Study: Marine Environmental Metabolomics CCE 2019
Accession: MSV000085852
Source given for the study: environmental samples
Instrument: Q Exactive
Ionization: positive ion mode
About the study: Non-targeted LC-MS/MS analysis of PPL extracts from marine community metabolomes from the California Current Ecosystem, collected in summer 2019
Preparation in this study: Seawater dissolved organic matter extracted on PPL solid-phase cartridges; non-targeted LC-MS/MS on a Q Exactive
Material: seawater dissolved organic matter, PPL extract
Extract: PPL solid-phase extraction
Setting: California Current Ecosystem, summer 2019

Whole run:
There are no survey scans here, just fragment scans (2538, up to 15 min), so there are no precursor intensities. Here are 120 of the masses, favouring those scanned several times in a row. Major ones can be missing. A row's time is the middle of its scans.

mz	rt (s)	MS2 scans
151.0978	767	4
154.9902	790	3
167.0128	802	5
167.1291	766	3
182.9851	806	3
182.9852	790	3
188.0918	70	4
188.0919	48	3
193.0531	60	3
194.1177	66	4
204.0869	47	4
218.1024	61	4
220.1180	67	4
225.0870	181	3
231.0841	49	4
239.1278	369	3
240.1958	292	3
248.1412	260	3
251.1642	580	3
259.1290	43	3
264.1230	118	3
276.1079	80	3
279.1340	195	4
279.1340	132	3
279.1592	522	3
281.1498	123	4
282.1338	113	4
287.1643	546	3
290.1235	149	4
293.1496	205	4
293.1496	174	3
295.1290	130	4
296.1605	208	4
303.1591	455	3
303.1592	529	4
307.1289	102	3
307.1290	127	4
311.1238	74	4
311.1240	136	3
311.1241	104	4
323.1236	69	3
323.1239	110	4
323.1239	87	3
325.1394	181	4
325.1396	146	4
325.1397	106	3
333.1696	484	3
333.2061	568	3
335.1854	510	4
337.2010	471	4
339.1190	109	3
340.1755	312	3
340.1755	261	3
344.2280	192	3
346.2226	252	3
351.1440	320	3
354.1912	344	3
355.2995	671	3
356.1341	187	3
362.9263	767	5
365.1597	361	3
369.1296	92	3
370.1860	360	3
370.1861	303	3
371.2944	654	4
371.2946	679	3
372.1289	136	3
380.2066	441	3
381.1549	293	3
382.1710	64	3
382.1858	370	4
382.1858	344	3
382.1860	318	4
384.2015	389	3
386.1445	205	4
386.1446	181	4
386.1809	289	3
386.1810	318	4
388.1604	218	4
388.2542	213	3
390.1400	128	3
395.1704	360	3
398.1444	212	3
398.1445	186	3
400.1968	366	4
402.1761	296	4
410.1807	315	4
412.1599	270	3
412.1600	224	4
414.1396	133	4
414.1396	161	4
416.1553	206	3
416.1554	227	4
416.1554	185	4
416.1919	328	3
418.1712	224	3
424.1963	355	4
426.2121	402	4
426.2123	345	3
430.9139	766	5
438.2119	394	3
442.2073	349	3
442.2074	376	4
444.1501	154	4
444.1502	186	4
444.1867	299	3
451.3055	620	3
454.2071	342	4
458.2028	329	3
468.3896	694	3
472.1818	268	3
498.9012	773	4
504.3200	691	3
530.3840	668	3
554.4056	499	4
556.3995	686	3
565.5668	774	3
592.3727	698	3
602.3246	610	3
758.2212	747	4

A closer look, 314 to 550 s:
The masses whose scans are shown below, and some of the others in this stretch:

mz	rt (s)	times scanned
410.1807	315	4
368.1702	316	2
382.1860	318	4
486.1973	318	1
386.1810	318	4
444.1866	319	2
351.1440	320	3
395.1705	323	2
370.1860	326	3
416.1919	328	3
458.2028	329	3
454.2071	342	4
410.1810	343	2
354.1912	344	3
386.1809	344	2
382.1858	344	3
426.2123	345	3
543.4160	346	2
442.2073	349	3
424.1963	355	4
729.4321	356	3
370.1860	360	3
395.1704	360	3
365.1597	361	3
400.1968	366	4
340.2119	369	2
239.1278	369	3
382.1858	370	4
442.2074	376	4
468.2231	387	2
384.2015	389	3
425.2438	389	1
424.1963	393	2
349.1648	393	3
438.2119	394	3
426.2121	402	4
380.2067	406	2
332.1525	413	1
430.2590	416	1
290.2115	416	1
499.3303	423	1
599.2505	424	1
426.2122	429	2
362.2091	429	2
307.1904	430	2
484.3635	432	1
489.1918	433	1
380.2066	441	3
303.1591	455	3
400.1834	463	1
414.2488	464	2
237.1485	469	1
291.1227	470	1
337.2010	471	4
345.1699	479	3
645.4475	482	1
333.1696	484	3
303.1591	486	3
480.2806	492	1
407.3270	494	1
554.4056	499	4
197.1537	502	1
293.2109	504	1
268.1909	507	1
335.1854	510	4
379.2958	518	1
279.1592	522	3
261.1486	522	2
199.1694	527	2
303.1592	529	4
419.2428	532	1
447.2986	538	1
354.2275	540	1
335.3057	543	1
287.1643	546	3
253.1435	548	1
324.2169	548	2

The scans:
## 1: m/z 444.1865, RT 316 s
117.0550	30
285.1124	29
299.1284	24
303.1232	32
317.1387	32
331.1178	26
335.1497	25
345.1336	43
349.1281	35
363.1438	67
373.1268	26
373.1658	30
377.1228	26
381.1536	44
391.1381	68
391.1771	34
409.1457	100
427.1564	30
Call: C20H30NO10+; most likely C20H26O10 as [M+NH4]+. No structure assigned. Estimated probability 0.97.
Annotated peaks: 377.1228 C19H21O8+; 363.1438 C19H23O7+; 349.1281 C18H21O7+; 345.1336 C19H21O6+; 335.1497 C18H23O6+; 331.1178 C18H19O6+; 317.1387 C18H21O5+; 303.1232 C17H19O5+; 299.1284 C18H19O4+; 285.1124 C17H17O4+; 117.0550 C5H9O3+

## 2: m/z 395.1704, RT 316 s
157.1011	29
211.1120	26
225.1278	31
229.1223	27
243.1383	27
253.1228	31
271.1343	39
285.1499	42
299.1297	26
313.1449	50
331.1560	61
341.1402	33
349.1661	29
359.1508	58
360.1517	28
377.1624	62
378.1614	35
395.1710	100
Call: C20H27O8+; most likely C20H26O8 as [M+H]+. No structure assigned. Estimated probability 0.96.
Annotated peaks: 395.1710 C20H27O8+ precursor; 349.1661 C19H25O6+; 313.1449 C19H21O4+; 285.1499 C18H21O3+; 271.1343 C17H19O3+; 253.1228 C17H17O2+; 243.1383 C16H19O2+; 229.1223 C15H17O2+; 225.1278 C16H17O+; 211.1120 C15H15O+

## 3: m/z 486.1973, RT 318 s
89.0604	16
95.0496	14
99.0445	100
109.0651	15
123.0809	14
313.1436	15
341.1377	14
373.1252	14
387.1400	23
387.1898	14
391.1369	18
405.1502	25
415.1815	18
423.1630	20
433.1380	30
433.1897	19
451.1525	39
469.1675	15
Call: C22H32NO11+; most likely C22H28O11 as [M+NH4]+. No structure assigned. Estimated probability 0.81.
Annotated peaks: 387.1898 C18H29NO8+•; 313.1436 C19H21O4+; 123.0809 C8H11O+; 109.0651 C7H9O+; 99.0445 C5H7O2+; 95.0496 C6H7O+; 89.0604 C4H9O2+

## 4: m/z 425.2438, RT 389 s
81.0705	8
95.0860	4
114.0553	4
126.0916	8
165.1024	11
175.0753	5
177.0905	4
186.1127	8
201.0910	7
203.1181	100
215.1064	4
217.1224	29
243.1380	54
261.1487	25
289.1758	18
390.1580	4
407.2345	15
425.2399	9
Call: Composition C25H33N2O4+; not identified further. Estimated probability 0.99.
Annotated peaks: 425.2399 C25H33N2O4+ precursor; 407.2345 C25H31N2O3+; 261.1487 C16H21O3+; 243.1380 C16H19O2+; 217.1224 C14H17O2+; 203.1181 C12H15N2O+; 201.0910 C13H13O2+; 186.1127 C9H16NO3+; 175.0753 C11H11O2+; 165.1024 C9H13N2O+; 126.0916 C7H12NO+; 114.0553 C5H8NO2+; 81.0705 C6H9+

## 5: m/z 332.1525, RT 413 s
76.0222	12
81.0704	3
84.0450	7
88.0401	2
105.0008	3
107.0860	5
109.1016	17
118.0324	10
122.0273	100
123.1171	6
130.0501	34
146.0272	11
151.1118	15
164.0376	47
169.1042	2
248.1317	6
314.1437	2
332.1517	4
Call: C15H26NO5S+; most likely C15H25NO5S as [M+H]+. No structure assigned. Estimated probability 0.87.
Annotated peaks: 332.1517 C15H26NO5S+ precursor; 248.1317 C11H22NO3S+; 164.0376 C5H10NO3S+; 151.1118 C10H15O+; 146.0272 C5H8NO2S+; 130.0501 C5H8NO3+; 123.1171 C9H15+; 122.0273 C3H8NO2S+; 118.0324 C4H8NOS+; 109.1016 C8H13+; 107.0860 C8H11+; 84.0450 C4H6NO+; 76.0222 C2H6NS+

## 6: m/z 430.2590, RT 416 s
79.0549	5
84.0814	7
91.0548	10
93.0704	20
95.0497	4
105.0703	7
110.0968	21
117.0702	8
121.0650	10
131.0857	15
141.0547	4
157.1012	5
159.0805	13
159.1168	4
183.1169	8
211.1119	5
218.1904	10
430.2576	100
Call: Composition C25H36NO5+; not identified further. Estimated probability 0.97.
Annotated peaks: 430.2576 C25H36NO5+ precursor; 218.1904 C15H24N+; 211.1119 C15H15O+; 183.1169 C14H15+; 159.1168 C12H15+; 159.0805 C11H11O+; 141.0547 C7H9O3+; 131.0857 C10H11+; 121.0650 C8H9O+; 117.0702 C9H9+; 110.0968 C7H12N+; 105.0703 C8H9+; 95.0497 C6H7O+; 93.0704 C7H9+; 91.0548 C7H7+; 84.0814 C5H10N+; 79.0549 C6H7+

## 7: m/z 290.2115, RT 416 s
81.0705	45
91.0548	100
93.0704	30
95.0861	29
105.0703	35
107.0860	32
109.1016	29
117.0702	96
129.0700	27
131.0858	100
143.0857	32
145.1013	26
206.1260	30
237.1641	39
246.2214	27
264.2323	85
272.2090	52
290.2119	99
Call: Best ion formula, uncertain: C18H28NO2+. Estimated probability 0.84.
Annotated peaks: 290.2119 C18H28NO2+ precursor; 246.2214 C17H28N+; 237.1641 C18H21+; 143.0857 C11H11+; 131.0858 C10H11+; 129.0700 C10H9+; 117.0702 C9H9+; 109.1016 C8H13+; 107.0860 C8H11+; 105.0703 C8H9+; 95.0861 C7H11+; 93.0704 C7H9+; 91.0548 C7H7+; 81.0705 C6H9+

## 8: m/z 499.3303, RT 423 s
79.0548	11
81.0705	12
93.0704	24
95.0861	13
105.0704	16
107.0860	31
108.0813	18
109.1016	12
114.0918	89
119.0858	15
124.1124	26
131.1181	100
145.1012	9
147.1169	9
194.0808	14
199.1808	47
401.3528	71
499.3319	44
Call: Fragments with one fitting formula: 147.1169 C11H15+, 131.1181 C6H15N2O+, 124.1124 C8H14N+, 119.0858 C9H11+, 114.0918 C6H12NO+, 109.1016 C8H13+, 108.0813 C7H10N+, 107.0860 C8H11+, 105.0704 C8H9+, 95.0861 C7H11+, 93.0704 C7H9+, 79.0548 C6H7+. Tentative formulas, best first: C26H48N2O5P+ 0.09. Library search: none.

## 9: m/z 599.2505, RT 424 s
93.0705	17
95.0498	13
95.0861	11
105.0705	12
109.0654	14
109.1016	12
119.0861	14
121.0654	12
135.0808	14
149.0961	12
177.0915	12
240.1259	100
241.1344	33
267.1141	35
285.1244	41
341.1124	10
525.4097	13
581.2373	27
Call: C33H35N4O7+; most likely C33H34N4O7 as [M+H]+. No structure assigned. Estimated probability 0.89.
Possible structures for C33H34N4O7 [M+H]+ (probability): 9% C=CC1=C(C)C(=Cc2[nH]c(C(=O)c3[nH]c(C=C4NC(=O)C(C)=C4CCC(=O)O)c(CCC(=O)O)c3C)c(C)c2C=C)NC1=O; 9% C=CC1=C(C)C(=O)NC1=Cc1[nH]c(C(=O)c2[nH]c(C=C3NC(=O)C(C)=C3CCC(=O)O)c(CCC(=O)O)c2C)c(C=C)c1C; 3% C=CC1=C(C)C(=Cc2[nH]c(C(=O)c3[nH]c(C=C4NC(=O)C(C)=C4C=C)c(C)c3CCC(=O)O)c(CCC(=O)O)c2C)NC1=O; 79% other
Annotated peaks: 285.1244 C16H17N2O3+; 267.1141 C16H15N2O2+; 241.1344 C15H17N2O+; 240.1259 C15H16N2O+•; 177.0915 C11H13O2+; 149.0961 C10H13O+; 135.0808 C9H11O+; 121.0654 C8H9O+; 119.0861 C9H11+; 109.1016 C8H13+; 109.0654 C7H9O+; 105.0705 C8H9+; 95.0861 C7H11+; 95.0498 C6H7O+; 93.0705 C7H9+

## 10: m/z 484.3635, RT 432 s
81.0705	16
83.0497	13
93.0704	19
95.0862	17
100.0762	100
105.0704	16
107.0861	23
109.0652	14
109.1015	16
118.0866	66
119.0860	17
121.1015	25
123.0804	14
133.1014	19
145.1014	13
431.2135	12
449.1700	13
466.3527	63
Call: C27H50NO6+; most likely C27H49NO6 as [M+H]+. No structure assigned. Estimated probability 0.83.
Annotated peaks: 466.3527 C27H48NO5+; 123.0804 C8H11O+; 119.0860 C9H11+; 118.0866 C5H12NO2+; 109.1015 C8H13+; 109.0652 C7H9O+; 107.0861 C8H11+; 105.0704 C8H9+; 100.0762 C5H10NO+; 95.0862 C7H11+; 93.0704 C7H9+; 83.0497 C5H7O+; 81.0705 C6H9+

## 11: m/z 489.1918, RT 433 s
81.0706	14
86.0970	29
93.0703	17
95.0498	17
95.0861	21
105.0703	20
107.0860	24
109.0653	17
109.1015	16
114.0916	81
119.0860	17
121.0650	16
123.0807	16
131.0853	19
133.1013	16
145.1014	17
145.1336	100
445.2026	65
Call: Neutral losses: CO2 to 445.2026. Fragments with one fitting formula: 145.1336 C7H17N2O+, 123.0807 C8H11O+, 121.0650 C8H9O+, 119.0860 C9H11+, 114.0916 C6H12NO+, 109.1015 C8H13+, 109.0653 C7H9O+, 107.0860 C8H11+, 105.0703 C8H9+, 95.0861 C7H11+, 95.0498 C6H7O+, 93.0703 C7H9+, 86.0970 C5H12N+. Possible markers: 86.0970 (leucine or isoleucine immonium). Tentative formulas, best first: C17H33N2O14+ 0.15. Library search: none.

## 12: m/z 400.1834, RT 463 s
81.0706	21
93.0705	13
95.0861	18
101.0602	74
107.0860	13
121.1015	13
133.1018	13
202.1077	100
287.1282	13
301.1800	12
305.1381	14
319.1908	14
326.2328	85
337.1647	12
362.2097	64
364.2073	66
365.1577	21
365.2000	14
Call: Neutral losses: HCl to 364.2073. Fragments with one fitting formula: 107.0860 C8H11+, 101.0602 C5H9O2+, 95.0861 C7H11+, 93.0705 C7H9+. Formula: undetermined. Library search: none.

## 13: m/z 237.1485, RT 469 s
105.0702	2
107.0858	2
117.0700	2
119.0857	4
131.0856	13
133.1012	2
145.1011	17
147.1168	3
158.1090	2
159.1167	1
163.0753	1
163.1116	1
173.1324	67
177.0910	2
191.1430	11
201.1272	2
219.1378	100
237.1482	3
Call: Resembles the [M+H]+ spectrum of Pterosin G (Cc1cc2c(c(C)c1CCO)C(=O)C(CO)C2, m/z 235.1329); the precursor differs by +H2. 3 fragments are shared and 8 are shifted. So [M+H]+ of C14H20O3. Most simply two more hydrogens (a reduced form), position undetermined. The link is tentative.
Annotated peaks: 237.1482 C14H21O3+ precursor; 219.1378 C14H19O2+; 201.1272 C14H17O+; 191.1430 C13H19O+; 173.1324 C13H17+; 159.1167 C12H15+; 147.1168 C11H15+; 131.0856 C10H11+; 119.0857 C9H11+; 107.0858 C8H11+; 105.0702 C8H9+

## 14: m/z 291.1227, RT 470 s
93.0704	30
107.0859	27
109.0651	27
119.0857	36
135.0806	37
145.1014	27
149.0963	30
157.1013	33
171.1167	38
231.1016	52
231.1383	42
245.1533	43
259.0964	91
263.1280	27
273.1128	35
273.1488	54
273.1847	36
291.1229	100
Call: Composition C16H19O5+; not identified further. Estimated probability 1.00.
Annotated peaks: 291.1229 C16H19O5+ precursor; 273.1128 C16H17O4+; 263.1280 C15H19O4+; 259.0964 C15H15O4+; 231.1016 C14H15O3+; 171.1167 C13H15+; 149.0963 C10H13O+; 135.0806 C9H11O+; 119.0857 C9H11+; 109.0651 C7H9O+; 107.0859 C8H11+; 93.0704 C7H9+

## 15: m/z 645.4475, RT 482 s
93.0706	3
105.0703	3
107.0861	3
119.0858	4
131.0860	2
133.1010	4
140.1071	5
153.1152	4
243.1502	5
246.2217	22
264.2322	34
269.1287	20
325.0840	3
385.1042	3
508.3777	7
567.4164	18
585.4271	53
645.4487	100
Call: Composition C37H61N2O7+; not identified further. Estimated probability 0.96.
Annotated peaks: 645.4487 C37H61N2O7+ precursor; 585.4271 C35H57N2O5+; 567.4164 C35H55N2O4+; 508.3777 C30H52O6+•; 269.1287 C16H17N2O2+; 264.2322 C17H30NO+; 246.2217 C17H28N+; 243.1502 C15H19N2O+; 140.1071 C8H14NO+; 131.0860 C10H11+; 119.0858 C9H11+; 107.0861 C8H11+; 105.0703 C8H9+; 93.0706 C7H9+

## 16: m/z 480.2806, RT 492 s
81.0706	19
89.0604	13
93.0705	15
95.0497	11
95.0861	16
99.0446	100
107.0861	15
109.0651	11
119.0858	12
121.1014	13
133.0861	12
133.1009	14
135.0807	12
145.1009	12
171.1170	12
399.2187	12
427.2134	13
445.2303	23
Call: Best ion formula, uncertain: C22H42NO10+. The call may need more than this one scan. Estimated probability 0.65.
Annotated peaks: 171.1170 C13H15+; 135.0807 C9H11O+; 119.0858 C9H11+; 109.0651 C7H9O+; 107.0861 C8H11+; 99.0446 C5H7O2+; 95.0861 C7H11+; 95.0497 C6H7O+; 93.0705 C7H9+; 89.0604 C4H9O2+; 81.0706 C6H9+

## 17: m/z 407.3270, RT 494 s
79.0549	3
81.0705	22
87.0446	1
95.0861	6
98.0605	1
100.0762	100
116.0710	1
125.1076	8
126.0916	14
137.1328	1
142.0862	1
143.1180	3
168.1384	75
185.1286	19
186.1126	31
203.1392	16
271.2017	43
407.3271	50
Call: C24H43N2O3+; most likely C24H42N2O3 as [M+H]+. No structure assigned. Estimated probability 0.79.
Annotated peaks: 407.3271 C24H43N2O3+ precursor; 271.2017 C14H27N2O3+; 203.1392 C9H19N2O3+; 186.1126 C9H16NO3+; 185.1286 C9H17N2O2+; 168.1384 C10H18NO+; 126.0916 C7H12NO+; 125.1076 C7H13N2+; 100.0762 C5H10NO+; 95.0861 C7H11+; 81.0705 C6H9+

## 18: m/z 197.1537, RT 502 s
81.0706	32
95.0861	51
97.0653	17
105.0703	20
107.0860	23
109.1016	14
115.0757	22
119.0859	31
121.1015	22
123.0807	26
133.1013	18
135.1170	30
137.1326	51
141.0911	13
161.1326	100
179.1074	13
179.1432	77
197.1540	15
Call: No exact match. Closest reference: 10-Hydroxydecanoic acid, O=C(O)CCCCCCCCCO ([M+H-H2O]+ 171.1380), shifted by +26.0157 (+C2H2). (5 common, 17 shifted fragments) Ion formula C12H21O2+. Probably C2H2 more (two carbons and a double bond); the site is not known. Treat the relationship as a lead only.
Annotated peaks: 197.1540 C12H21O2+ precursor; 179.1432 C12H19O+; 161.1326 C12H17+; 141.0911 C8H13O2+; 137.1326 C10H17+; 135.1170 C10H15+; 123.0807 C8H11O+; 119.0859 C9H11+; 115.0757 C6H11O2+; 109.1016 C8H13+; 107.0860 C8H11+; 105.0703 C8H9+; 97.0653 C6H9O+; 95.0861 C7H11+; 81.0706 C6H9+

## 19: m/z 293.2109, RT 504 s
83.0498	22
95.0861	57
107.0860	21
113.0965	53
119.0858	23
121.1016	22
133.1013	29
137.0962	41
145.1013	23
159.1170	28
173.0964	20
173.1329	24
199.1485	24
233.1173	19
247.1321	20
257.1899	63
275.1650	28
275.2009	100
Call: Composition C18H29O3+; not identified further. Estimated probability 0.99.
Annotated peaks: 275.2009 C18H27O2+; 257.1899 C18H25O+; 199.1485 C15H19+; 173.1329 C13H17+; 159.1170 C12H15+; 137.0962 C9H13O+; 119.0858 C9H11+; 113.0965 C7H13O+; 107.0860 C8H11+; 95.0861 C7H11+; 83.0498 C5H7O+

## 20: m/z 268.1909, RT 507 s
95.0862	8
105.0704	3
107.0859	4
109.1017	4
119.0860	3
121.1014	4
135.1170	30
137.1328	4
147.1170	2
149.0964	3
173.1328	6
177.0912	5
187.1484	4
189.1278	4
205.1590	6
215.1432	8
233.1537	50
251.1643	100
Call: C15H26NO3+; most likely C15H22O3 as [M+NH4]+. No structure assigned. Estimated probability 0.99.
Annotated peaks: 251.1643 C15H23O3+; 233.1537 C15H21O2+; 215.1432 C15H19O+; 205.1590 C14H21O+; 189.1278 C13H17O+; 187.1484 C14H19+; 173.1328 C13H17+; 137.1328 C10H17+; 135.1170 C10H15+; 109.1017 C8H13+; 95.0862 C7H11+

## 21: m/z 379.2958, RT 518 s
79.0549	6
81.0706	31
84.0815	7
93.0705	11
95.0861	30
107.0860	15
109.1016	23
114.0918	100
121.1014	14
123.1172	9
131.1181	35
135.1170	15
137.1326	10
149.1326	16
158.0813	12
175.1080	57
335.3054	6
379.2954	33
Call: C22H39N2O3+; most likely C22H38N2O3 as [M+H]+. No structure assigned. Estimated probability 0.91.
Annotated peaks: 379.2954 C22H39N2O3+ precursor; 335.3054 C21H39N2O+; 175.1080 C7H15N2O3+; 158.0813 C7H12NO3+; 149.1326 C11H17+; 137.1326 C10H17+; 135.1170 C10H15+; 131.1181 C6H15N2O+; 123.1172 C9H15+; 114.0918 C6H12NO+; 109.1016 C8H13+; 107.0860 C8H11+; 95.0861 C7H11+; 93.0705 C7H9+; 84.0815 C5H10N+; 81.0706 C6H9+; 79.0549 C6H7+

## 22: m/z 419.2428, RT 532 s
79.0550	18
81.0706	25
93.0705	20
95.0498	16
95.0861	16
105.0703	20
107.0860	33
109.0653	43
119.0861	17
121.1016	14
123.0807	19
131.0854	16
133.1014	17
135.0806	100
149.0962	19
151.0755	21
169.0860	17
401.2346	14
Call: Composition C24H35O6+; not identified further. Estimated probability 1.00.
Annotated peaks: 169.0860 C9H13O3+; 151.0755 C9H11O2+; 149.0962 C10H13O+; 135.0806 C9H11O+; 131.0854 C10H11+; 123.0807 C8H11O+; 119.0861 C9H11+; 109.0653 C7H9O+; 107.0860 C8H11+; 105.0703 C8H9+; 95.0861 C7H11+; 95.0498 C6H7O+; 93.0705 C7H9+; 81.0706 C6H9+; 79.0550 C6H7+

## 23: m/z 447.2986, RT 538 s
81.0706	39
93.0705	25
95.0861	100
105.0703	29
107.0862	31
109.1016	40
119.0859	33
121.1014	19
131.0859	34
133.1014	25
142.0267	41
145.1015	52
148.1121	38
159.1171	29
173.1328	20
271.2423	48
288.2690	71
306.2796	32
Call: Neutral losses: C2H8NO4P to 306.2796. Fragments with one fitting formula: 173.1328 C13H17+, 159.1171 C12H15+, 148.1121 C10H14N+, 131.0859 C10H11+, 119.0859 C9H11+, 109.1016 C8H13+, 107.0862 C8H11+, 105.0703 C8H9+, 95.0861 C7H11+, 93.0705 C7H9+. Formula: undetermined. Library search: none.

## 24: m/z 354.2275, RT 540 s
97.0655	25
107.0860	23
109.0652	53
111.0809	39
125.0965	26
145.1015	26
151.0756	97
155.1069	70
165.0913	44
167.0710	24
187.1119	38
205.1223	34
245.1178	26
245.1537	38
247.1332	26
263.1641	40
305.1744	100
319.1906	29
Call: C19H32NO5+; most likely C19H28O5 as [M+NH4]+. No structure assigned. Estimated probability 0.97.
Annotated peaks: 319.1906 C19H27O4+; 305.1744 C18H25O4+; 263.1641 C16H23O3+; 245.1537 C16H21O2+; 205.1223 C13H17O2+; 187.1119 C13H15O+; 167.0710 C9H11O3+; 165.0913 C10H13O2+; 155.1069 C9H15O2+; 151.0756 C9H11O2+; 125.0965 C8H13O+; 111.0809 C7H11O+; 109.0652 C7H9O+; 107.0860 C8H11+; 97.0655 C6H9O+

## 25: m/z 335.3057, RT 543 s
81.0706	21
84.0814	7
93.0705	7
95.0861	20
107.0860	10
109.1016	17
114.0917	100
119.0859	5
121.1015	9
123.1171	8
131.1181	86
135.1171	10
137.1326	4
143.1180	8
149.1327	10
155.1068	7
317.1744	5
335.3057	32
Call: C21H39N2O+; most likely C21H38N2O as [M+H]+. No structure assigned. Estimated probability 0.97. Class: Prenol lipids.
Annotated peaks: 335.3057 C21H39N2O+ precursor; 149.1327 C11H17+; 143.1180 C7H15N2O+; 137.1326 C10H17+; 135.1171 C10H15+; 131.1181 C6H15N2O+; 123.1171 C9H15+; 119.0859 C9H11+; 114.0917 C6H12NO+; 109.1016 C8H13+; 107.0860 C8H11+; 95.0861 C7H11+; 93.0705 C7H9+; 84.0814 C5H10N+; 81.0706 C6H9+

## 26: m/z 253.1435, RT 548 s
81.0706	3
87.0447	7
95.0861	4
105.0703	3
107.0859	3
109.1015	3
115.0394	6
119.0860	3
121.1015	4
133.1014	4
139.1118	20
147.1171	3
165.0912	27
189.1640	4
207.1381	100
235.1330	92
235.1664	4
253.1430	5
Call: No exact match. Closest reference: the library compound, CC(C(=O)O)=C1CCC2(C)CCC(O)C(C)C2C1=O ([M+H]+ 267.1591), shifted by -14.0157 (-CH2). (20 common, 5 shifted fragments) Ion C14H21O4+, neutral C14H20O4. Treat the relationship as a lead only.
Annotated peaks: 253.1430 C14H21O4+ precursor; 235.1330 C14H19O3+; 207.1381 C13H19O2+; 147.1171 C11H15+; 119.0860 C9H11+; 109.1015 C8H13+; 107.0859 C8H11+; 105.0703 C8H9+; 95.0861 C7H11+; 81.0706 C6H9+

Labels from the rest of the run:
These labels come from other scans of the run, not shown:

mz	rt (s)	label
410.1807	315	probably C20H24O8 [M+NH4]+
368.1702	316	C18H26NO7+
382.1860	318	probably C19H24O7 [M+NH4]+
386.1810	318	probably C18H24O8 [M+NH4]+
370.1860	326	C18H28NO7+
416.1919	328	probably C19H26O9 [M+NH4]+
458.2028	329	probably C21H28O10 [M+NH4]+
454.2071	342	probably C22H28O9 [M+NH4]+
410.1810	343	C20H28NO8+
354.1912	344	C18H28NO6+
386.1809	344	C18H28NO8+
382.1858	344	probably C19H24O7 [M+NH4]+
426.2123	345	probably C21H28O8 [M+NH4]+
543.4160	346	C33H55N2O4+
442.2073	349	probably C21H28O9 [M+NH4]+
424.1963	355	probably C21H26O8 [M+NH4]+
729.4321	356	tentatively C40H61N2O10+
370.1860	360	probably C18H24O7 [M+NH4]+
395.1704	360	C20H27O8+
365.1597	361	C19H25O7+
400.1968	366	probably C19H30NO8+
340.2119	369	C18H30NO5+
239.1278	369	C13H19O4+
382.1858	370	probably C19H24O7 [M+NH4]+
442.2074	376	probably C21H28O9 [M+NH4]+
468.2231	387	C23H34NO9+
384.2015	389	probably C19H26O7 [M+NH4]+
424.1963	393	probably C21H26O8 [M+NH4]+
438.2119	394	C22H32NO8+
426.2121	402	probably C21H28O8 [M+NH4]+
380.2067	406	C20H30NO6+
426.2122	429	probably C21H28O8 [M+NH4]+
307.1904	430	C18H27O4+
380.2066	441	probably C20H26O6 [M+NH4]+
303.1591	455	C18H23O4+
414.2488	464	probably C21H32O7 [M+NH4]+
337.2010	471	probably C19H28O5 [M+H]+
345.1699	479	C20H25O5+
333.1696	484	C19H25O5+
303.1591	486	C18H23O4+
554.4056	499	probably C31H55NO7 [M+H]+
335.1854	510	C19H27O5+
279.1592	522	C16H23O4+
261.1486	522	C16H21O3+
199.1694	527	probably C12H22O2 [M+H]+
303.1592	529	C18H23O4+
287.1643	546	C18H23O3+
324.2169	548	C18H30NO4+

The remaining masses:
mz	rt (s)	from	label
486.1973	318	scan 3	probably C22H28O11 [M+NH4]+
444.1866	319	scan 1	probably C20H26O10 [M+NH4]+
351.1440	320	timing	probably [M+H-H2O]+ of the molecule that gives 386.1810 (C18H24O8)
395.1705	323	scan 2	probably C20H26O8 [M+H]+
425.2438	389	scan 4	C25H33N2O4+
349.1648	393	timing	probably [M+H-H2O]+ of the molecule that gives 384.2015 (C19H26O7)
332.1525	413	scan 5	probably C15H25NO5S [M+H]+
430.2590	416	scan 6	C25H36NO5+
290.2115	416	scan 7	tentatively C18H28NO2+
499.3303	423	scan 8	unknown
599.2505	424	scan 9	probably C33H34N4O7 [M+H]+
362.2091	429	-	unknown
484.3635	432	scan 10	probably C27H49NO6 [M+H]+
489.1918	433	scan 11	unknown
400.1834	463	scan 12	unknown
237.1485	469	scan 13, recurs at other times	probably C14H20O3 [M+H]+ (perhaps background, or a peak's tail)
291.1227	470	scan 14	C16H19O5+
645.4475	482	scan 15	C37H61N2O7+
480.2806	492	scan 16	tentatively C22H42NO10+
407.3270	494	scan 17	probably C24H42N2O3 [M+H]+
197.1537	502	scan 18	C12H21O2+
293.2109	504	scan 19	C18H29O3+
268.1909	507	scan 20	probably C15H22O3 [M+NH4]+
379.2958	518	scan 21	probably C22H38N2O3 [M+H]+
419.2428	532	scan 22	C24H35O6+
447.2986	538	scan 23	unknown
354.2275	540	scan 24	probably C19H28O5 [M+NH4]+
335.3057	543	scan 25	probably C21H38N2O [M+H]+
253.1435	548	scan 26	probably C14H20O4 [M+H]+

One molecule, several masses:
- At 318 s, 2 masses probably come from one molecule, C18H24O8: 386.1810 [M+NH4]+ and 351.1440 [M+H-H2O]+.
- At 389 s, 2 masses probably come from one molecule, C19H26O7: 384.2015 [M+NH4]+ and 349.1648 [M+H-H2O]+.